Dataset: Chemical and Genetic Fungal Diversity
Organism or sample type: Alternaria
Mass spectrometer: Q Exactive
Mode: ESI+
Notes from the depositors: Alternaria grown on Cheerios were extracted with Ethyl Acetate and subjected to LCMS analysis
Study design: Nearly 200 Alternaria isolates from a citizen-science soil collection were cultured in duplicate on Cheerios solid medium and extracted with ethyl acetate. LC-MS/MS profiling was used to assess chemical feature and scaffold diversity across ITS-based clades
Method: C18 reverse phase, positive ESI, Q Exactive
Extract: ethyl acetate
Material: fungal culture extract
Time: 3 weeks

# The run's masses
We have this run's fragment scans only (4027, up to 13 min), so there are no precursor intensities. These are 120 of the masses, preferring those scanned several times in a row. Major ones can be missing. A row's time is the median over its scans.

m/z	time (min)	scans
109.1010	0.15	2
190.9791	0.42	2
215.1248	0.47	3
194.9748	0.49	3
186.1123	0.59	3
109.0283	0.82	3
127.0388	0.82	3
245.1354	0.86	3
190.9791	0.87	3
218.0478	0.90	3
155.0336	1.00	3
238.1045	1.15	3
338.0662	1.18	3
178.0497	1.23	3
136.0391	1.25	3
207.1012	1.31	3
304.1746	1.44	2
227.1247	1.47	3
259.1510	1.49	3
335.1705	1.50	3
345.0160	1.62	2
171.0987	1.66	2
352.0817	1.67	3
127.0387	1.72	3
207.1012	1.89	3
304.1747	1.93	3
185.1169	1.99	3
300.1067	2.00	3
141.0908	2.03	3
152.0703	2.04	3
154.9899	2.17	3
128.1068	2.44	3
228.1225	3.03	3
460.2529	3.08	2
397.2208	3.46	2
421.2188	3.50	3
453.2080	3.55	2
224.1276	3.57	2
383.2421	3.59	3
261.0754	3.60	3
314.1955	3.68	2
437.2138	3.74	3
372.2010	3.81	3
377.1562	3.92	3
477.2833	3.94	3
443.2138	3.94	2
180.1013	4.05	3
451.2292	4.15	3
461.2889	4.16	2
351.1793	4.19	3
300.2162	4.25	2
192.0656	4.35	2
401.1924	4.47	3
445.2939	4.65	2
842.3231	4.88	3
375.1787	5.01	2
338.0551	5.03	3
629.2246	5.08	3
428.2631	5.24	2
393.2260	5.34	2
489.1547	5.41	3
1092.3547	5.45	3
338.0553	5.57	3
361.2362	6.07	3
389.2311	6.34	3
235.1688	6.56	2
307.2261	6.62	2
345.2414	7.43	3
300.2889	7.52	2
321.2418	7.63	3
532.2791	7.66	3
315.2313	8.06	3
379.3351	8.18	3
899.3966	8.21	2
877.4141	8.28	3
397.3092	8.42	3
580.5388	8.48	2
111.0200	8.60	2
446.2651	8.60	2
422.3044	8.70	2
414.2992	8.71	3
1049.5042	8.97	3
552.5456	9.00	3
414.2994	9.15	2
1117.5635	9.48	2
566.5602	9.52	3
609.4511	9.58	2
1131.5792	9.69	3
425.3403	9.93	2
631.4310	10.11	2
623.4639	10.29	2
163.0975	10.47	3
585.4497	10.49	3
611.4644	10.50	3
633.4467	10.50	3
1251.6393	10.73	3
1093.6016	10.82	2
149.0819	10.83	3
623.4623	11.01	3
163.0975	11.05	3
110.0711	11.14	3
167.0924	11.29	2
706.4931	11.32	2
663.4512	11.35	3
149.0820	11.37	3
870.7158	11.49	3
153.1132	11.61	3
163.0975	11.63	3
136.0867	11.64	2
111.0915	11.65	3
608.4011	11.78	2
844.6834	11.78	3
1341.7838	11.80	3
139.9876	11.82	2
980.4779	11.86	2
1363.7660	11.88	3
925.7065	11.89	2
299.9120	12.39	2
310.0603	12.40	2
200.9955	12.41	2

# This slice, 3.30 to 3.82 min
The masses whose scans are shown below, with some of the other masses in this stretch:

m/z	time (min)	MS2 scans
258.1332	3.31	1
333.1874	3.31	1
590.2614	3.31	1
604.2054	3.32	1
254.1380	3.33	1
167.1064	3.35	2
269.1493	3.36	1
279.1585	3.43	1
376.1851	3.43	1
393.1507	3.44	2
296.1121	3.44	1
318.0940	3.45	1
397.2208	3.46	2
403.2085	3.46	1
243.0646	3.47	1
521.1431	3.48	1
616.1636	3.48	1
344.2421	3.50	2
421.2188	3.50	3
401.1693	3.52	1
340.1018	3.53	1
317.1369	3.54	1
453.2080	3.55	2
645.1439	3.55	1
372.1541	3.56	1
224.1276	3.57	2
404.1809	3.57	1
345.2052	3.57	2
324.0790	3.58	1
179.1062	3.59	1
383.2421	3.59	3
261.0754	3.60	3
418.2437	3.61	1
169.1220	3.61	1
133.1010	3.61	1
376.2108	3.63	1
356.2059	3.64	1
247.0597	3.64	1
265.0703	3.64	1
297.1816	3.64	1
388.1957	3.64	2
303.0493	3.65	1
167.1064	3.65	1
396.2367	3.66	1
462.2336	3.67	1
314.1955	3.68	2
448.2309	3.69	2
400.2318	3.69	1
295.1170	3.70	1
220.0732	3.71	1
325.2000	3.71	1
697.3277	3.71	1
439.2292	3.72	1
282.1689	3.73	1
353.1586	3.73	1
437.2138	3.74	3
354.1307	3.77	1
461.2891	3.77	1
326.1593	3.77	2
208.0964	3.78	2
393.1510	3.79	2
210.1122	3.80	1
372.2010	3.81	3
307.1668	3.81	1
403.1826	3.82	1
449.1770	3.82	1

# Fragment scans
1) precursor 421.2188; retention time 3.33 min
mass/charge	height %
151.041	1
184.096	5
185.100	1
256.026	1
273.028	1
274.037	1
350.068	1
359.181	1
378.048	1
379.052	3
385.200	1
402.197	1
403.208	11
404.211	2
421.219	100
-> Ion C21H34NaO7+, likely [M+Na]+ of C21H34O7; structure open. This scan alone may not settle the call.
Peak assignments: 421.219 = precursor | 403.208 = C21H32NaO6+ (loss of H2O) | 359.181 = C19H28NaO5+ (loss of C2H6O2)

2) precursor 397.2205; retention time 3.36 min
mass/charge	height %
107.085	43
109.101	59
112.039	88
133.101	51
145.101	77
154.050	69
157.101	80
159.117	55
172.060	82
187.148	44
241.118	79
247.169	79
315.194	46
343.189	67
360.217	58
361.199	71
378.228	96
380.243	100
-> Best ion formula, uncertain: C21H33O7+. This scan alone may not settle the call.
Peak assignments: 343.189 = C21H27O4+ (loss of 3 H2O) | 315.194 = C20H27O3+ | 247.169 = C16H23O2+ | 187.148 = C14H19+ | 159.117 = C12H15+ | 157.101 = C12H13+ | 145.101 = C11H13+ | 133.101 = C10H13+ | 109.101 = C8H13+ | 107.085 = C8H11+

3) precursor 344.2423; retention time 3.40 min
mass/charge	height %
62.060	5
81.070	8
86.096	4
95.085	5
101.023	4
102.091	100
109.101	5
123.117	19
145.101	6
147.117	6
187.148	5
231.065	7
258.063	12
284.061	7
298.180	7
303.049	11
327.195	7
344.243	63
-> Ion C18H34NO5+, likely [M+H]+ of C18H33NO5; structure open. Likely class: Fatty Acyls.
Chance of each structure for C18H33NO5 [M+H]+: CCCOC(=O)CCC(=O)OC1CC(C)(C)N(CCO)C(C)(C)C1 (in silico) 0.07 | CC(C)OC(=O)CCC(=O)OC1CC(C)(C)N(CCO)C(C)(C)C1 (in silico) 0.04 | not listed 0.89
Peak assignments: 344.243 = precursor | 187.148 = C14H19+ | 147.117 = C11H15+ | 145.101 = C11H13+ | 123.117 = C9H15+ | 109.101 = C8H13+ | 102.091 = C5H12NO+ | 101.023 = C4H5O3+ | 95.085 = C7H11+ | 86.096 = C5H12N+ | 81.070 = C6H9+ | 62.060 = C2H8NO+

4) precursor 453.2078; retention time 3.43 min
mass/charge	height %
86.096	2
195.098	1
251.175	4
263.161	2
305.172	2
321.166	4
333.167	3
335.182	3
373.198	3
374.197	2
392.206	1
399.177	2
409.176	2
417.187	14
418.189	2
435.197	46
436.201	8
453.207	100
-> Ion C21H34NaO9+, likely [M+Na]+ of C21H34O9; structure open.
Peak assignments: 453.207 = precursor | 435.197 = C21H32NaO8+ (loss of H2O) | 373.198 = C20H30NaO5+ (loss of CH4O4) | 335.182 = C17H28NaO5+ | 333.167 = C17H26NaO5+ | 321.166 = C16H26NaO5+ | 305.172 = C16H26NaO4+

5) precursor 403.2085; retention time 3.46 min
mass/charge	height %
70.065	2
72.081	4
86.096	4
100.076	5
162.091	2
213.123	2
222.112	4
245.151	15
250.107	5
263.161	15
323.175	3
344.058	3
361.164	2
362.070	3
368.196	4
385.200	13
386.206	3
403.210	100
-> By mass alone: 100.076 C5H10NO+, 86.096 C5H12N+, 72.081 C4H10N+, 70.065 C4H8N+. Commonly read as 86.096 (leucine or isoleucine immonium), though other structures fit. Formula: undetermined. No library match.

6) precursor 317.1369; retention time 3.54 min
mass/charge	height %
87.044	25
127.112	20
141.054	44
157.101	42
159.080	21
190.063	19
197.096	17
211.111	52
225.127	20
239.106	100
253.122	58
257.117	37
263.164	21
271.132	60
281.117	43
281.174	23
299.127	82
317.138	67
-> The ion is C18H21O5+.
Peak assignments: 317.138 = precursor | 299.127 = C18H19O4+ (loss of H2O) | 281.117 = C18H17O3+ (loss of 2 H2O) | 271.132 = C17H19O3+ (loss of CH2O2) | 257.117 = C16H17O3+ (loss of C2H4O2) | 253.122 = C17H17O2+ (loss of CH2O2 + H2O) | 239.106 = C16H15O2+ (loss of C2H6O3) | 225.127 = C16H17O+ (loss of C2H4O4) | 211.111 = C15H15O+ | 197.096 = C14H13O+ | 190.063 = C11H10O3+• | 159.080 = C11H11O+ | 157.101 = C12H13+ | 141.054 = C7H9O3+ | 127.112 = C8H15O+ | 87.044 = C4H7O2+

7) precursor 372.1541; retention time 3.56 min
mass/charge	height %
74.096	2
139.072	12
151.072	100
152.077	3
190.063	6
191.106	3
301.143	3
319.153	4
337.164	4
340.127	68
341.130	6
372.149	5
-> Likely metal adduct ion.

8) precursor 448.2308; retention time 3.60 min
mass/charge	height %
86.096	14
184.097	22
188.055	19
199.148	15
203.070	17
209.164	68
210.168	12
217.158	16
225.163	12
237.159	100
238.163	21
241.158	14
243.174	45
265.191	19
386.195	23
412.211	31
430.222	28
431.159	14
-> Best ion formula, uncertain: C24H34NO7+. This scan alone may not settle the call.
Peak assignments: 430.222 = C24H32NO6+ (loss of H2O) | 412.211 = C24H30NO5+ (loss of 2 H2O) | 386.195 = C22H28NO5+ (loss of C2H6O2) | 243.174 = C17H23O+ | 241.158 = C17H21O+ | 225.163 = C17H21+ | 217.158 = C15H21O+ | 203.070 = C12H11O3+ | 199.148 = C15H19+ | 188.055 = C7H10NO5+ | 184.097 = C9H14NO3+ | 86.096 = C5H12N+

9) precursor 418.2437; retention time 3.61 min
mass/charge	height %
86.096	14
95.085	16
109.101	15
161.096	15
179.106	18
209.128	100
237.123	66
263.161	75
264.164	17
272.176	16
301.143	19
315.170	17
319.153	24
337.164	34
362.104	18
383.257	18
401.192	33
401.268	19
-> By mass alone: 109.101 C8H13+, 95.085 C7H11+, 86.096 C5H12N+. Formula: undetermined. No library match.

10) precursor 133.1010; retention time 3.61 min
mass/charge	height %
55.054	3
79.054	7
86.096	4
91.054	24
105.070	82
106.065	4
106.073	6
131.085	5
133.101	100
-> The ion is C10H13+.
Peak assignments: 133.101 = precursor | 105.070 = C8H9+ (loss of C2H4) | 91.054 = C7H7+ (loss of C3H6) | 79.054 = C6H7+ (loss of C4H6)

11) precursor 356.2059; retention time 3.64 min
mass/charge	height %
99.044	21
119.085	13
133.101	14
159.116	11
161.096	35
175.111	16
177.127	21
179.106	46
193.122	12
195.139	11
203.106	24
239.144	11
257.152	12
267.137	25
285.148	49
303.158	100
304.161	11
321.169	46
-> Ion C18H30NO6+, likely [M+NH4]+ of C18H26O6; structure open.
Peak assignments: 321.169 = C18H25O5+ (loss of H2O + NH3) | 303.158 = C18H23O4+ (loss of 2 H2O + NH3) | 285.148 = C18H21O3+ | 267.137 = C18H19O2+ | 257.152 = C17H21O2+ | 193.122 = C12H17O2+ | 179.106 = C11H15O2+ | 177.127 = C12H17O+ | 175.111 = C12H15O+ | 161.096 = C11H13O+ | 159.116 = C12H15+ | 133.101 = C10H13+ | 119.085 = C9H11+ | 99.044 = C5H7O2+

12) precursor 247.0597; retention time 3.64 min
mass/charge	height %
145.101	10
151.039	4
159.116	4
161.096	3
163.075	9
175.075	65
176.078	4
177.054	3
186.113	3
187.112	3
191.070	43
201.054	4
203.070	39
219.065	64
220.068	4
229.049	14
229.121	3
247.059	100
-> The ion is C13H11O5+.
Peak assignments: 247.059 = precursor | 229.049 = C13H9O4+ (loss of H2O) | 219.065 = C12H11O4+ (loss of CO) | 203.070 = C12H11O3+ (loss of CO2) | 201.054 = C12H9O3+ (loss of CH2O2) | 191.070 = C11H11O3+ (loss of C2O2) | 177.054 = C10H9O3+ (loss of C3H2O2) | 175.075 = C11H11O2+ (loss of C2O3) | 163.075 = C10H11O2+ (loss of C3O3) | 151.039 = C8H7O3+ (loss of C5H4O2)

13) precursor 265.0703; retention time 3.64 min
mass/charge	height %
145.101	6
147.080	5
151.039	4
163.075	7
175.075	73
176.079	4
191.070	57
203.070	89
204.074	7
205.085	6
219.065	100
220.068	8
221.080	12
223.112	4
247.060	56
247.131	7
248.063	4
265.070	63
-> Ion C13H13O6+, likely [M+H]+ of C13H12O6; structure open.
Chance of each structure for C13H12O6 [M+H]+: COc1cc(O)c2c(c1)C1OC(=O)CC1(C)OC2=O 0.26 | not listed 0.74
Peak assignments: 265.070 = precursor | 247.060 = C13H11O5+ (loss of H2O) | 221.080 = C12H13O4+ (loss of CO2) | 219.065 = C12H11O4+ (loss of CH2O2) | 203.070 = C12H11O3+ (loss of CH2O3) | 191.070 = C11H11O3+ (loss of C2H2O3) | 175.075 = C11H11O2+ (loss of C2H2O4) | 163.075 = C10H11O2+ | 151.039 = C8H7O3+ | 147.080 = C10H11O+

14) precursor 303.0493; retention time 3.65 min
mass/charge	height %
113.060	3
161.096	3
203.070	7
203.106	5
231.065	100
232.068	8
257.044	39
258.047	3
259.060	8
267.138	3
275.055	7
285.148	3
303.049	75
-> The ion is C15H11O7+.
Peak assignments: 303.049 = precursor | 275.055 = C14H11O6+ (loss of CO) | 259.060 = C14H11O5+ (loss of CO2) | 257.044 = C14H9O5+ (loss of CH2O2) | 231.065 = C13H11O4+ (loss of C2O3) | 203.070 = C12H11O3+ (loss of C3O4)

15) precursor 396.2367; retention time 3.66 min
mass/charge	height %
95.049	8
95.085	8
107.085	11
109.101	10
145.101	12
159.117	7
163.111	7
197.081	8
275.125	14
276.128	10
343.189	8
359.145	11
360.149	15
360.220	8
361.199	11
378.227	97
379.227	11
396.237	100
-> Best ion formula, uncertain: C21H34NO6+.
Peak assignments: 396.237 = precursor | 378.227 = C21H32NO5+ (loss of H2O) | 343.189 = C21H27O4+ (loss of 2 H2O + NH3) | 197.081 = C10H13O4+ | 163.111 = C11H15O+ | 159.117 = C12H15+ | 145.101 = C11H13+ | 109.101 = C8H13+ | 107.085 = C8H11+ | 95.085 = C7H11+ | 95.049 = C6H7O+

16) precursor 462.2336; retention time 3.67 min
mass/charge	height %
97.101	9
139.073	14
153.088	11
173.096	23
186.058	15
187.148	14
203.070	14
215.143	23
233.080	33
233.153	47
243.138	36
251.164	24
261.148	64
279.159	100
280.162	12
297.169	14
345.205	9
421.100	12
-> Best ion formula, uncertain: C21H36NO10+.
Peak assignments: 297.169 = C16H25O5+ | 279.159 = C16H23O4+ | 251.164 = C15H23O3+ | 243.138 = C16H19O2+ | 233.153 = C15H21O2+ | 233.080 = C13H13O4+ | 215.143 = C15H19O+ | 203.070 = C12H11O3+ | 187.148 = C14H19+ | 173.096 = C12H13O+ | 97.101 = C7H13+

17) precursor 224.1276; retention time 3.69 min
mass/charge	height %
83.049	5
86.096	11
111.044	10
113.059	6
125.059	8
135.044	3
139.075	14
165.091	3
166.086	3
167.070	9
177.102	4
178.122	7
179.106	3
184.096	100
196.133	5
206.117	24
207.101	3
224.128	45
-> The ion is C12H18NO3+.
Peak assignments: 224.128 = precursor | 206.117 = C12H16NO2+ (loss of H2O) | 196.133 = C11H18NO2+ (loss of CO) | 184.096 = C9H14NO3+ (loss of C3H4) | 178.122 = C11H16NO+ (loss of CH2O2) | 167.070 = C9H11O3+ (loss of C3H7N) | 139.075 = C8H11O2+ (loss of C4H7NO) | 125.059 = C7H9O2+ (loss of C5H9NO) | 113.059 = C6H9O2+ | 111.044 = C6H7O2+ | 86.096 = C5H12N+ | 83.049 = C5H7O+

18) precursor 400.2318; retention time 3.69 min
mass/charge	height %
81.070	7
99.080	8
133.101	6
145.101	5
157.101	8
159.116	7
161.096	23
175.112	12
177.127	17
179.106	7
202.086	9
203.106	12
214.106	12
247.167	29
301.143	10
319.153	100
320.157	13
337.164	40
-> Ion C20H34NO7+, likely [M+NH4]+ of C20H30O7; structure open.
Peak assignments: 337.164 = C18H25O6+ | 319.153 = C18H23O5+ | 301.143 = C18H21O4+ | 214.106 = C10H16NO4+ | 203.106 = C13H15O2+ | 202.086 = C12H12NO2+ | 179.106 = C11H15O2+ | 177.127 = C12H17O+ | 175.112 = C12H15O+ | 161.096 = C11H13O+ | 159.116 = C12H15+ | 157.101 = C12H13+ | 145.101 = C11H13+ | 133.101 = C10H13+ | 99.080 = C6H11O+ | 81.070 = C6H9+

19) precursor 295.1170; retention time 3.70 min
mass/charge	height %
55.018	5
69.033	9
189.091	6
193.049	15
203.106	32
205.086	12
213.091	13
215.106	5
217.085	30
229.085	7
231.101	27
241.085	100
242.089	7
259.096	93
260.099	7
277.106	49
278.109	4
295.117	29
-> The ion is C15H19O6+.
Peak assignments: 295.117 = precursor | 277.106 = C15H17O5+ (loss of H2O) | 259.096 = C15H15O4+ (loss of 2 H2O) | 241.085 = C15H13O3+ (loss of 3 H2O) | 231.101 = C14H15O3+ (loss of CH2O2 + H2O) | 229.085 = C14H13O3+ | 217.085 = C13H13O3+ (loss of C2H6O3) | 215.106 = C14H15O2+ (loss of CH4O4) | 213.091 = C14H13O2+ | 205.086 = C12H13O3+ (loss of C3H6O3) | 203.106 = C13H15O2+ (loss of C2H4O4) | 193.049 = C10H9O4+ | 189.091 = C12H13O2+ | 69.033 = C4H5O+ | 55.018 = C3H3O+

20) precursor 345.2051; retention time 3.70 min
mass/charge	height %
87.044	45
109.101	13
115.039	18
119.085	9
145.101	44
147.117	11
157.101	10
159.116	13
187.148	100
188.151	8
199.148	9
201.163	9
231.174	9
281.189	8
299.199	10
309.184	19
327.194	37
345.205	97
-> The ion is C21H29O4+.
Peak assignments: 345.205 = precursor | 327.194 = C21H27O3+ (loss of H2O) | 309.184 = C21H25O2+ (loss of 2 H2O) | 299.199 = C20H27O2+ (loss of CH2O2) | 281.189 = C20H25O+ (loss of CH2O2 + H2O) | 231.174 = C16H23O+ | 201.163 = C15H21+ | 199.148 = C15H19+ | 187.148 = C14H19+ | 159.116 = C12H15+ | 157.101 = C12H13+ | 147.117 = C11H15+ | 145.101 = C11H13+ | 119.085 = C9H11+ | 115.039 = C5H7O3+ | 109.101 = C8H13+ | 87.044 = C4H7O2+

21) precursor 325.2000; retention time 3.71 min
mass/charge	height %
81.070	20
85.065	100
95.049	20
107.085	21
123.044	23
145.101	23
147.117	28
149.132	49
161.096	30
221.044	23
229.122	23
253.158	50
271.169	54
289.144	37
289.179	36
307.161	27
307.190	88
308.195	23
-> The ion is best explained as C18H29O5+.
Peak assignments: 307.190 = C18H27O4+ (loss of H2O) | 289.179 = C18H25O3+ (loss of 2 H2O) | 271.169 = C18H23O2+ (loss of 3 H2O) | 253.158 = C18H21O+ | 229.122 = C15H17O2+ | 161.096 = C11H13O+ | 149.132 = C11H17+ | 147.117 = C11H15+ | 145.101 = C11H13+ | 123.044 = C7H7O2+ | 107.085 = C8H11+ | 95.049 = C6H7O+ | 85.065 = C5H9O+ | 81.070 = C6H9+

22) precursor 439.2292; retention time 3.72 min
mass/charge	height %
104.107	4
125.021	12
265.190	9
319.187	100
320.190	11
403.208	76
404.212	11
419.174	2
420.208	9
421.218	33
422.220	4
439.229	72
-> Ion C21H36NaO8+, likely [M+Na]+ of C21H36O8; structure open.
Chance of each structure for C21H36O8 [M+Na]+: CC1CC2(CO2)C(O)C(C)C(O)C(C)C(=O)OC(C(C)O)C(C)C(O)C(C)C1=O 0.12 | CCC1OC(=O)C(C)C(O)C(C)C(=O)C(C)(O)CC(C)C(=O)C(C)C(O)C1(C)O (in silico) 0.04 | not listed 0.84
Peak assignments: 439.229 = precursor | 421.218 = C21H34NaO7+ (loss of H2O) | 319.187 = C17H28NaO4+ | 125.021 = C4H6NaO3+

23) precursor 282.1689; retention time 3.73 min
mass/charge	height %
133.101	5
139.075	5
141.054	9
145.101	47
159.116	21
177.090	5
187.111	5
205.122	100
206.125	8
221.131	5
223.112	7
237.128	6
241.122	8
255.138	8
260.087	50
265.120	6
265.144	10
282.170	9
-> The ion is C15H24NO4+.
Chance of each structure for C15H20O4 [M+NH4]+: C=C1C(=O)OC2C1CCC(C)C1CCC(=O)OC12C 0.08 | CC(=O)OC1CC(C)=C2CCCC2C2OC(=O)CC12 0.04 | not listed 0.88
Peak assignments: 282.170 = precursor | 265.144 = C15H21O4+ (loss of NH3) | 205.122 = C13H17O2+ (loss of C2H7NO2) | 187.111 = C13H15O+ | 159.116 = C12H15+ | 145.101 = C11H13+ | 141.054 = C7H9O3+ | 139.075 = C8H11O2+ | 133.101 = C10H13+

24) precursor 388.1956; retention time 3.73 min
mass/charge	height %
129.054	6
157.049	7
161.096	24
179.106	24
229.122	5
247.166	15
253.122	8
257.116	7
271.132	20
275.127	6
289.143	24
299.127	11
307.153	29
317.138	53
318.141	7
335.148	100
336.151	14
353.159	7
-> Ion C18H30NO8+, likely [M+NH4]+ of C18H26O8; structure open.
Peak assignments: 353.159 = C18H25O7+ (loss of H2O + NH3) | 335.148 = C18H23O6+ (loss of 2 H2O + NH3) | 317.138 = C18H21O5+ | 307.153 = C17H23O5+ | 299.127 = C18H19O4+ | 289.143 = C17H21O4+ | 275.127 = C16H19O4+ | 271.132 = C17H19O3+ | 257.116 = C16H17O3+ | 253.122 = C17H17O2+ | 229.122 = C15H17O2+ | 179.106 = C11H15O2+ | 161.096 = C11H13O+ | 157.049 = C7H9O4+ | 129.054 = C6H9O3+

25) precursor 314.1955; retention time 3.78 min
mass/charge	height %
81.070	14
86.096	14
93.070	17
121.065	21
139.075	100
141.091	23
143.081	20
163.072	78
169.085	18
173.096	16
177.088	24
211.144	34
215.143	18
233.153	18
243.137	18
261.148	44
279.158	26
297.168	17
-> The ion is C16H28NO5+.
Peak assignments: 297.168 = C16H25O5+ (loss of NH3) | 279.158 = C16H23O4+ (loss of H2O + NH3) | 261.148 = C16H21O3+ (loss of 2 H2O + NH3) | 243.137 = C16H19O2+ | 233.153 = C15H21O2+ | 215.143 = C15H19O+ | 169.085 = C9H13O3+ | 141.091 = C8H13O2+ | 139.075 = C8H11O2+ | 121.065 = C8H9O+ | 93.070 = C7H9+ | 81.070 = C6H9+

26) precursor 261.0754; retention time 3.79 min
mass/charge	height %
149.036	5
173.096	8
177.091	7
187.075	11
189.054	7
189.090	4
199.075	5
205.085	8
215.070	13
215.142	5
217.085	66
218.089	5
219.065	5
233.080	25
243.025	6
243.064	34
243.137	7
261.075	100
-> Ion C14H13O5+, likely [M+H]+ of C14H12O5; structure open.
Chance of each structure: 1-deoxyrubralactone, COc1cc(O)c2c(=O)oc3c(c2c1)C(C)CC3=O as [M+H]+ 0.19 | Alternarienonic acid, COc1cc(O)c(C(=O)O)c(C2=C(C)CC(O)C2=O)c1 as [M+H-H2O]+ 0.07 | not listed 0.74
Peak assignments: 261.075 = precursor | 243.064 = C14H11O4+ (loss of H2O) | 233.080 = C13H13O4+ (loss of CO) | 219.065 = C12H11O4+ (loss of C2H2O) | 217.085 = C13H13O3+ (loss of CO2) | 215.070 = C13H11O3+ (loss of CH2O2) | 205.085 = C12H13O3+ (loss of C2O2) | 199.075 = C13H11O2+ (loss of CH2O3) | 189.090 = C12H13O2+ (loss of C2O3) | 189.054 = C11H9O3+ (loss of C3H4O2) | 187.075 = C12H11O2+ (loss of C2H2O3) | 177.091 = C11H13O2+ (loss of C3O3) | 173.096 = C12H13O+ (loss of C2O4)

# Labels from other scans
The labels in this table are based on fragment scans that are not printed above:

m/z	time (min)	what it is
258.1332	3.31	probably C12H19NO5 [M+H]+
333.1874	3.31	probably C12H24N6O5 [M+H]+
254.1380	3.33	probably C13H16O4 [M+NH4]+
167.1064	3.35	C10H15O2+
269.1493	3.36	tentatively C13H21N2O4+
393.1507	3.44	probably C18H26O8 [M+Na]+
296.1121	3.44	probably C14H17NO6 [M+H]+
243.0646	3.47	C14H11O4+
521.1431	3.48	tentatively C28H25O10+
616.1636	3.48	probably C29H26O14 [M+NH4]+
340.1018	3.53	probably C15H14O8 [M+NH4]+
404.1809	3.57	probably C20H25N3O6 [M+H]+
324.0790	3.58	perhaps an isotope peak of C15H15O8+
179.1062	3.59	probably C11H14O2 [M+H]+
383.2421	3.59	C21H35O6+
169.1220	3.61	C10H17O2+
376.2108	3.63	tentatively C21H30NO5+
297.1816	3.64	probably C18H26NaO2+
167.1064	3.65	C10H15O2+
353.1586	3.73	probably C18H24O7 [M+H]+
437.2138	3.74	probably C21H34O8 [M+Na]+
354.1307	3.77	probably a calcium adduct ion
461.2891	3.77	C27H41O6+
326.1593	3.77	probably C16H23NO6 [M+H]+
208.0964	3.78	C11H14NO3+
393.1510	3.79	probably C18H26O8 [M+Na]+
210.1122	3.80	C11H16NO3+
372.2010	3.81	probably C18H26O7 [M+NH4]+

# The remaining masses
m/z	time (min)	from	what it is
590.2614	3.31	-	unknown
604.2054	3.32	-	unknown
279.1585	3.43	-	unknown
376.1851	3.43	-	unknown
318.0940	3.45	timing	probably [M+Na]+ of the molecule that gives 296.1121 (C14H17NO6)
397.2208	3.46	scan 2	tentatively C21H33O7+
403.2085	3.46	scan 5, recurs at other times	unknown (perhaps background, or a peak's tail)
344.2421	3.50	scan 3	probably C18H33NO5 [M+H]+
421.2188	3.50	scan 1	probably C21H34O7 [M+Na]+
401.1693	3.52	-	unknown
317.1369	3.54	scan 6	C18H21O5+
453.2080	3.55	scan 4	probably C21H34O9 [M+Na]+
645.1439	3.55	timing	probably [2M+H]+ of the molecule that gives 340.1018 (C15H14O8)
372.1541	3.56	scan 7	probably a metal adduct ion
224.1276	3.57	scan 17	C12H18NO3+
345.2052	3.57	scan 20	C21H29O4+
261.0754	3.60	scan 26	probably C14H12O5 [M+H]+
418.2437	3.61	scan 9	unknown
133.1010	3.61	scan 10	C10H13+
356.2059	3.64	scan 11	probably C18H26O6 [M+NH4]+
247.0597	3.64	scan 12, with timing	probably [M+H-H2O]+ of the molecule that gives 265.0703 (C13H12O6)
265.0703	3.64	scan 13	probably C13H12O6 [M+H]+
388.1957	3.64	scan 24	probably C18H26O8 [M+NH4]+
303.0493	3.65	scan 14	C15H11O7+
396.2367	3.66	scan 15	tentatively C21H34NO6+
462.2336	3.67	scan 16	tentatively C21H36NO10+
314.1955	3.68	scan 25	C16H28NO5+
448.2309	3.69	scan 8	tentatively C24H34NO7+
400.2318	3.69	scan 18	probably C20H30O7 [M+NH4]+
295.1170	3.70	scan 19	C15H19O6+
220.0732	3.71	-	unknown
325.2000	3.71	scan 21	C18H29O5+
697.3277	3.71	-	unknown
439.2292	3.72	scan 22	probably C21H36O8 [M+Na]+
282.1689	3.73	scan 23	C15H24NO4+
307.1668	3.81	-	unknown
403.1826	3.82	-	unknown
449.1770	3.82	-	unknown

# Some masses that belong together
- At 3.44 min, 2 masses probably come from one molecule, C14H17NO6: 296.1121 [M+H]+ and 318.0940 [M+Na]+.
- At 3.53 min, 2 masses probably come from one molecule, C15H14O8: 340.1018 [M+NH4]+ and 645.1439 [2M+H]+.
- At 3.64 min, 2 masses probably come from one molecule, C13H12O6: 265.0703 [M+H]+ and 247.0597 [M+H-H2O]+.